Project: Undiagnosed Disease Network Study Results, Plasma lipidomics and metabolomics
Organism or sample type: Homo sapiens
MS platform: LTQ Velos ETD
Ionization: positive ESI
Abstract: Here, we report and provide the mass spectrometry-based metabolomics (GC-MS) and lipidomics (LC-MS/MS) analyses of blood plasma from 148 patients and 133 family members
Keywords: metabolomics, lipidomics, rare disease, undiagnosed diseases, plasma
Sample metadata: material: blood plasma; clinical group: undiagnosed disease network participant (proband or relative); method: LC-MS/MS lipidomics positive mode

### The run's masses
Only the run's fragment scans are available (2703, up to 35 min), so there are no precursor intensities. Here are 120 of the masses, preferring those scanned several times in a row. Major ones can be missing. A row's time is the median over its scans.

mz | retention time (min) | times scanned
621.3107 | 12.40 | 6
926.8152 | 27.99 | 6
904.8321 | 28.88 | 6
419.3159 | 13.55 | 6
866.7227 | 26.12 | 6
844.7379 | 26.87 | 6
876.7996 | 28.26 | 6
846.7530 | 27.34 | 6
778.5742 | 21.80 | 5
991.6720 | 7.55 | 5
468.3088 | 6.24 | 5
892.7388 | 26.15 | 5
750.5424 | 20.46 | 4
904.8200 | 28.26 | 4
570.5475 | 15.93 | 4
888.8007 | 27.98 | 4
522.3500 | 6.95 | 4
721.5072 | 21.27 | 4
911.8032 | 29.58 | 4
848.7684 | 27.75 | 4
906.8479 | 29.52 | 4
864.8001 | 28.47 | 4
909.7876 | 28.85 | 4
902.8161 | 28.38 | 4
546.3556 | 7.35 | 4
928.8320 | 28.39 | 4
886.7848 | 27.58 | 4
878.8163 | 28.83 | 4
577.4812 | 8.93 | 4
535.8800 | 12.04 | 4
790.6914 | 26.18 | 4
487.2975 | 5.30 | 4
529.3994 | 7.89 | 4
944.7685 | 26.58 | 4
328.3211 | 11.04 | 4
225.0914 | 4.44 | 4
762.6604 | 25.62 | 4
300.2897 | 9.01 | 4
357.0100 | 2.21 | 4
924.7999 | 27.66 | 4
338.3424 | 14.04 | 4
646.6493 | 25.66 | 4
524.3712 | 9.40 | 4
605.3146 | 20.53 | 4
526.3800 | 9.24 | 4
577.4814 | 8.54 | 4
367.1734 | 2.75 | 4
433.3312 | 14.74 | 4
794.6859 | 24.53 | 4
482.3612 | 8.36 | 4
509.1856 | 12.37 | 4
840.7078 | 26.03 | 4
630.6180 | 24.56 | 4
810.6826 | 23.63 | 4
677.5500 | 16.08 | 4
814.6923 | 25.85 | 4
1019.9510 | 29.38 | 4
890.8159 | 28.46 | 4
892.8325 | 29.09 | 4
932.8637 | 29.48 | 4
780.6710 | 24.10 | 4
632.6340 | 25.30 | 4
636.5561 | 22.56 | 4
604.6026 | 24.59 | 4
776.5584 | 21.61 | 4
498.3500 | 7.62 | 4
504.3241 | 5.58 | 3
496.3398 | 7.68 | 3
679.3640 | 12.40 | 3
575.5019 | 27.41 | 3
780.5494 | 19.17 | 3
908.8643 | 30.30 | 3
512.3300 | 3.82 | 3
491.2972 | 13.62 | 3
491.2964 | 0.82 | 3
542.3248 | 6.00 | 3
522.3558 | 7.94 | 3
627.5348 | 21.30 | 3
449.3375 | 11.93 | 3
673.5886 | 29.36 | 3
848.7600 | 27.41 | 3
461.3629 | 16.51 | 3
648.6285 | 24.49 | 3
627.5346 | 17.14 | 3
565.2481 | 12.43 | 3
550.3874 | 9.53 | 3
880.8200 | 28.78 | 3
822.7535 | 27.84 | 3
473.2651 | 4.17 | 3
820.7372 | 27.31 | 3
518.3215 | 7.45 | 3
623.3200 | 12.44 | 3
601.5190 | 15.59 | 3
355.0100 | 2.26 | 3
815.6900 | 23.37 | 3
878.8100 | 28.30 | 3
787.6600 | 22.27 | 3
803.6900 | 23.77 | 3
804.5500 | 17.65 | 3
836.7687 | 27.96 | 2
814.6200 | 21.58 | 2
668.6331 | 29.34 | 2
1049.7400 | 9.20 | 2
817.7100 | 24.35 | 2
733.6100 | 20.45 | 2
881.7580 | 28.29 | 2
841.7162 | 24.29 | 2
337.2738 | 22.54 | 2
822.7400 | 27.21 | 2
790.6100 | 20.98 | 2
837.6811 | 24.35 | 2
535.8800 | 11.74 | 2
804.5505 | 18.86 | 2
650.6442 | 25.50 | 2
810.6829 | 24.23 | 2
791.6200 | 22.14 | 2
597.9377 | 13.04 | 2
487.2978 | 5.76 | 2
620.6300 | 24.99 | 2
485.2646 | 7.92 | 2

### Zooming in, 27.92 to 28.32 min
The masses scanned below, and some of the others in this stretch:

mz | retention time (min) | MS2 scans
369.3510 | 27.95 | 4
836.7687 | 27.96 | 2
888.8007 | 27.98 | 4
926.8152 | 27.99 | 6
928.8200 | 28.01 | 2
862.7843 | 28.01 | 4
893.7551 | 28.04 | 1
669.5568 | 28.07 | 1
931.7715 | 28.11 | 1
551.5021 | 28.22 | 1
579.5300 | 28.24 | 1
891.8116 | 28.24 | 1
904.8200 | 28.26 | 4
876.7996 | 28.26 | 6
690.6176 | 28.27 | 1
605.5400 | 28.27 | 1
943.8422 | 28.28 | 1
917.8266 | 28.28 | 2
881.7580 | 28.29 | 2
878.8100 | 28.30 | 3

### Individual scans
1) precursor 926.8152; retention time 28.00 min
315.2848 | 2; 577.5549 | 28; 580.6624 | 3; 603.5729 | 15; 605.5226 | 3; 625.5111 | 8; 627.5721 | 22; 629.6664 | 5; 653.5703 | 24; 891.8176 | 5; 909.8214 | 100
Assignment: Ion formula C59H108NO6+; adduct and structure open. This scan alone may not settle the call.

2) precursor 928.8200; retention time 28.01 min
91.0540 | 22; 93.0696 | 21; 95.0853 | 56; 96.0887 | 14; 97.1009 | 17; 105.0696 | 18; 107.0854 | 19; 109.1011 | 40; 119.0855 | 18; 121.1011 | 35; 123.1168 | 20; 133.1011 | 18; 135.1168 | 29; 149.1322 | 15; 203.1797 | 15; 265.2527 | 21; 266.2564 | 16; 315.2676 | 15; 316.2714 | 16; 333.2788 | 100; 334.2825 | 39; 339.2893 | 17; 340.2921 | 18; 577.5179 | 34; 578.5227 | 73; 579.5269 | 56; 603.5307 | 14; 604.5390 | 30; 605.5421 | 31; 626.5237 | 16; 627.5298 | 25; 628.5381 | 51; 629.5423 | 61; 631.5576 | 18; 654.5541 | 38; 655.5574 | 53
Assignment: Tentative composition C59H108NO6+.

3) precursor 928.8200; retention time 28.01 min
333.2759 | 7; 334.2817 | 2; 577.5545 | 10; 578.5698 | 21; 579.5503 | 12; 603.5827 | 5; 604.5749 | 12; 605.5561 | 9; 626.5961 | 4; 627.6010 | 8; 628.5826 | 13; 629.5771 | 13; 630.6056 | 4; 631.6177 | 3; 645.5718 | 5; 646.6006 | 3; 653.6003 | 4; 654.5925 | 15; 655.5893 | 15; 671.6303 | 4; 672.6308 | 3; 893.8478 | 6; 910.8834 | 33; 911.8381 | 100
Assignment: Tentative composition C59H108NO6+. What was isolated is the M+2 isotope of that ion.

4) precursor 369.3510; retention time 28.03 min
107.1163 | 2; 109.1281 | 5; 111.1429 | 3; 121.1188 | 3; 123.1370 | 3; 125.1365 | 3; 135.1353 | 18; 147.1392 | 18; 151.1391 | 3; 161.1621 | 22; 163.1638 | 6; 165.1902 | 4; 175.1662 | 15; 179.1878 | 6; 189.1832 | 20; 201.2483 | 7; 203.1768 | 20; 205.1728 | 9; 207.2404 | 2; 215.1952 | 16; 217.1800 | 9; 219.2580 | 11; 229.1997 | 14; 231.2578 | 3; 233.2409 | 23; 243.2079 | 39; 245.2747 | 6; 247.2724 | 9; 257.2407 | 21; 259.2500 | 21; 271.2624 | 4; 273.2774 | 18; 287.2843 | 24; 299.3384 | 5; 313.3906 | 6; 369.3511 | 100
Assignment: Tentative composition C27H45+. This scan alone may not settle the call. Much of the strong signal is not assigned to this ion.

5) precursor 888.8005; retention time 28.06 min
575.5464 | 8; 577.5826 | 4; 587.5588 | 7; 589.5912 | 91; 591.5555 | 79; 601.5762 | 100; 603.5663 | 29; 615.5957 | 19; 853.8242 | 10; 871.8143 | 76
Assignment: Tentative composition C56H106NO6+.
Annotated peaks:
  587.5588: C36H75O5+
  589.5912: C40H77O2+
  601.5762: C37H77O5+

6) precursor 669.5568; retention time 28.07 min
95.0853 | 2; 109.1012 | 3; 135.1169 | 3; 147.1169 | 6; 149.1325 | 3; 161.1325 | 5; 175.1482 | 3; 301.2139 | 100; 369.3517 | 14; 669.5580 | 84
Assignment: A weak lead: CE 18:3, C45H74O2, [M+Na]+.
Annotated peaks:
  147.1169: C11H15+
  161.1325: C12H17+
  301.2139: C18H30NaO2+
  369.3517: C27H45+
  669.5580: C45H74NaO2+ (precursor)

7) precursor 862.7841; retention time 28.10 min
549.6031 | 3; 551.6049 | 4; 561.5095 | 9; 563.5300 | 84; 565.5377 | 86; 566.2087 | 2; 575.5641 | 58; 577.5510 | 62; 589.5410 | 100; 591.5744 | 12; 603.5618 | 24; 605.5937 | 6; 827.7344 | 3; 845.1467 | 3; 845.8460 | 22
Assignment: Tentative composition C54H104NO6+.
Annotated peaks:
  561.5095: C33H69O6+
  589.5410: C35H73O6+
  591.5744: C39H75O3+
  603.5618: C39H73NO3+•

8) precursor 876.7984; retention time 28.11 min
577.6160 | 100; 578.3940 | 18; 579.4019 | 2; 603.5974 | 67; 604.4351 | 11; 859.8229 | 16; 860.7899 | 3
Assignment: Ion formula C55H106NO6+; adduct and structure open. Likely class: Glycerolipids. This scan alone may not settle the call.

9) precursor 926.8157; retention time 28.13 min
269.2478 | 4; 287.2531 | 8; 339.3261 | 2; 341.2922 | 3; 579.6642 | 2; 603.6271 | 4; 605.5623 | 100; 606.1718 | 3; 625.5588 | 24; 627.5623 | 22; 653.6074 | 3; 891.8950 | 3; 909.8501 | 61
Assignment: Ion formula C59H108NO6+; adduct and structure open. This scan alone may not settle the call.

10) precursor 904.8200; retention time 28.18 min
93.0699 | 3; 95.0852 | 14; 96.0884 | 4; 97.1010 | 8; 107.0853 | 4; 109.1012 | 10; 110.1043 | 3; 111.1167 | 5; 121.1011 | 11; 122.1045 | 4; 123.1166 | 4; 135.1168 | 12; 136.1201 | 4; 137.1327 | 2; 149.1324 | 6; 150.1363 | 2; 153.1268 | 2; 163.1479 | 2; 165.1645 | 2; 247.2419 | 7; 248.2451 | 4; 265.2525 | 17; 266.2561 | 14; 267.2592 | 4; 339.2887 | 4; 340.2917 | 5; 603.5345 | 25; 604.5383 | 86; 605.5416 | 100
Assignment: Tentative composition C57H108NO6+. What was isolated is the M+2 isotope of that ion.

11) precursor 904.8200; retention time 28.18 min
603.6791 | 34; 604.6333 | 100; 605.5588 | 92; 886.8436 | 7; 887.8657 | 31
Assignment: Tentative composition C57H108NO6+. What was isolated is the M+2 isotope of that ion.

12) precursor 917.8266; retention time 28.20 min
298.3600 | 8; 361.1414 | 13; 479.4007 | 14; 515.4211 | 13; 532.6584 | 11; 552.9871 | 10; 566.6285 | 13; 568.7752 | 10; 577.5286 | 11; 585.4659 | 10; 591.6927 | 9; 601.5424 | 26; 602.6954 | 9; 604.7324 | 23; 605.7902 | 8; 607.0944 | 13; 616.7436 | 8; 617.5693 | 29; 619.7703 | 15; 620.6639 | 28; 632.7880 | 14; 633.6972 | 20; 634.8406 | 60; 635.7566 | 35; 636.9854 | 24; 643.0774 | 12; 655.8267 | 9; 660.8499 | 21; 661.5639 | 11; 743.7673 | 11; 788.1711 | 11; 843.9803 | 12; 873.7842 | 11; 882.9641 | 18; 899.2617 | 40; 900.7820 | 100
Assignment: Tentative composition C57H109N2O6+. This ion alone may not settle the call.

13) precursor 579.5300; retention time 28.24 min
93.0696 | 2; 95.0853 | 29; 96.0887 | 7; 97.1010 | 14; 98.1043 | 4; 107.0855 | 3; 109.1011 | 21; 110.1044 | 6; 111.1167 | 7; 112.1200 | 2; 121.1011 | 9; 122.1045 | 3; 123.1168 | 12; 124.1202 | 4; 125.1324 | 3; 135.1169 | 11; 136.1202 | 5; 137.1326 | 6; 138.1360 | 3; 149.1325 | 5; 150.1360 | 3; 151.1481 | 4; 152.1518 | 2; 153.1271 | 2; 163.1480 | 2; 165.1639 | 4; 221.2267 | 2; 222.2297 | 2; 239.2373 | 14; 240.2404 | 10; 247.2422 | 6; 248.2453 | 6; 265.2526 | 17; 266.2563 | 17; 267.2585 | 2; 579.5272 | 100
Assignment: Small ions: 165.1639 C12H21+, 163.1480 C12H19+, 151.1481 C11H19+, 149.1325 C11H17+, 137.1326 C10H17+, 135.1169 C10H15+, 125.1324 C9H17+, 123.1168 C9H15+, 121.1011 C9H13+, 111.1167 C8H15+, 109.1011 C8H13+, 107.0855 C8H11+, 97.1010 C7H13+, 95.0853 C7H11+, 93.0696 C7H9+.

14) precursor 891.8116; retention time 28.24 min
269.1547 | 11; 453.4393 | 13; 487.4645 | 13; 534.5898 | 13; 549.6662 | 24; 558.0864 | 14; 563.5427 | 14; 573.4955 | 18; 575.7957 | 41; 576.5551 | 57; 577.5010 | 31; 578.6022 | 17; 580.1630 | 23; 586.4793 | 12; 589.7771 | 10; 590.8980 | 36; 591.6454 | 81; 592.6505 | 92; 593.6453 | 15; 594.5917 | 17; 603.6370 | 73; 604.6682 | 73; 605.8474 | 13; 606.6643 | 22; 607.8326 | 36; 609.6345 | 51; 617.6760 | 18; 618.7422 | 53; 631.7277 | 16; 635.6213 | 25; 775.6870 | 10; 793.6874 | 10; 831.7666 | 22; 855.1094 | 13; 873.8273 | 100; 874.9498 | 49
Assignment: Tentative composition C55H107N2O6+. This ion alone may not settle the call.

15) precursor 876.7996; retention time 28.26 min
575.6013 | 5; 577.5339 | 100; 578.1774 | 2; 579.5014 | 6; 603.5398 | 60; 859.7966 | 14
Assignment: Ion formula C55H106NO6+; adduct and structure open. This scan alone may not settle the call. Much of the strong signal is not assigned to this ion.

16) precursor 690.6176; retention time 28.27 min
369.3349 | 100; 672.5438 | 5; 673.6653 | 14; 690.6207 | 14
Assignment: Tentative composition C47H80NO2+. This scan alone may not settle the call. Much of the strong signal is not assigned to this ion.

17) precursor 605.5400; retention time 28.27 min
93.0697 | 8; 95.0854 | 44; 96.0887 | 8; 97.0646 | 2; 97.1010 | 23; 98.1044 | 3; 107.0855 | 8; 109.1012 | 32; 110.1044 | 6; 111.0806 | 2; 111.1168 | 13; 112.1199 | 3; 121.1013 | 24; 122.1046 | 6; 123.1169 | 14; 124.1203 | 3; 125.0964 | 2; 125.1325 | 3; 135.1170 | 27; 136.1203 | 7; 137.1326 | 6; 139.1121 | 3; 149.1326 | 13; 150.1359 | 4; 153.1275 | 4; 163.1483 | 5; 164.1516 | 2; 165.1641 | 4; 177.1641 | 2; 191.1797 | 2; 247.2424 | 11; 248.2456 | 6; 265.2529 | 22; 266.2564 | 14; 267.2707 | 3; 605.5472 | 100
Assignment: Small ions: 165.1641 C12H21+, 163.1483 C12H19+, 153.1275 C10H17O+, 149.1326 C11H17+, 139.1121 C9H15O+, 137.1326 C10H17+, 135.1170 C10H15+, 125.1325 C9H17+, 123.1169 C9H15+, 121.1013 C9H13+, 111.1168 C8H15+, 111.0806 C7H11O+, 109.1012 C8H13+, 107.0855 C8H11+, 97.1010 C7H13+, 95.0854 C7H11+, 93.0697 C7H9+. Ranked ion formulas (unconfirmed): C41H69N2O+, score 0.25.

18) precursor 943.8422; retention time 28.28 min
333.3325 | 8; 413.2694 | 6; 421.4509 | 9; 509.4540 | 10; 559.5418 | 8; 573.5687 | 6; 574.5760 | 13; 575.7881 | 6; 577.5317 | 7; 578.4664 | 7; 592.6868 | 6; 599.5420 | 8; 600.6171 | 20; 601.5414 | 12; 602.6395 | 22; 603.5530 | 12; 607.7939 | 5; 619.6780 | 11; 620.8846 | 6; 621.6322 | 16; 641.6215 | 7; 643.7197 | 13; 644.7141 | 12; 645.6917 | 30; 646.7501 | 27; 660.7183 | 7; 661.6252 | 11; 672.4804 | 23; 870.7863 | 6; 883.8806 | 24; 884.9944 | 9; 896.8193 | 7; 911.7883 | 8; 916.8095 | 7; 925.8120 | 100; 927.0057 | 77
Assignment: Tentative composition C59H111N2O6+. This ion alone may not settle the call.
Annotated peaks:
  413.2694: C26H37O4+
  421.4509: C28H57N2+
  509.4540: C32H61O4+
  559.5418: C33H71N2O4+
  577.5317: C36H69N2O3+
  599.5420: C40H71O3+
  601.5414: C36H73O6+
  603.5530: C36H75O6+
  619.6780: C43H87O+
  645.6917: C45H89O+
  661.6252: C42H81N2O3+
  925.8120: C59H107NO6+•

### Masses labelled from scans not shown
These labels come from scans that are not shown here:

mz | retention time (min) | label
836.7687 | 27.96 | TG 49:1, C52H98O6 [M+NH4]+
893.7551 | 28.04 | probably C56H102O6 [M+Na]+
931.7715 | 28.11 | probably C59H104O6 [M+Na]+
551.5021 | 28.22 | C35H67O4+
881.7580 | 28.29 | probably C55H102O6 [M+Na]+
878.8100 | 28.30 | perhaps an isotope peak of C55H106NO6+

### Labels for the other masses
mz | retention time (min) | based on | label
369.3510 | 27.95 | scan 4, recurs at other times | tentatively C27H45+ (the spectrum may be mixed) (perhaps background, or a peak's tail)
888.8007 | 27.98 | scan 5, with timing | probably [M+NH4]+ of the molecule that gives 893.7551 (C56H102O6)
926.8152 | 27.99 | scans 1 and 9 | probably C59H108NO6+
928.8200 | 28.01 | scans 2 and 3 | perhaps an isotope peak of C59H108NO6+
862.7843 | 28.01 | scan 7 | tentatively C54H104NO6+
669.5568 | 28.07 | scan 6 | tentatively CE 18:3, C45H74O2 [M+Na]+
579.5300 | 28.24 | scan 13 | no label
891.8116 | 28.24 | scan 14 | tentatively C55H107N2O6+
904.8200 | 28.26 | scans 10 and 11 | perhaps an isotope peak of C57H108NO6+
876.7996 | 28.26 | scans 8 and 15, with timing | probably [M+NH4]+ of the molecule that gives 881.7580 (C55H102O6)
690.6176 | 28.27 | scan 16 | tentatively C47H80NO2+ (the spectrum may be mixed)
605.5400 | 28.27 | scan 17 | no label
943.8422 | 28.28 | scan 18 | tentatively C59H111N2O6+
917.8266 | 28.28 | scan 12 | tentatively C57H109N2O6+

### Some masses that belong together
- At 28.04 min, 2 masses probably come from one molecule, C56H102O6: 893.7551 [M+Na]+ and 888.8007 [M+NH4]+.
- At 28.29 min, 2 masses probably come from one molecule, C55H102O6: 881.7580 [M+Na]+ and 876.7996 [M+NH4]+.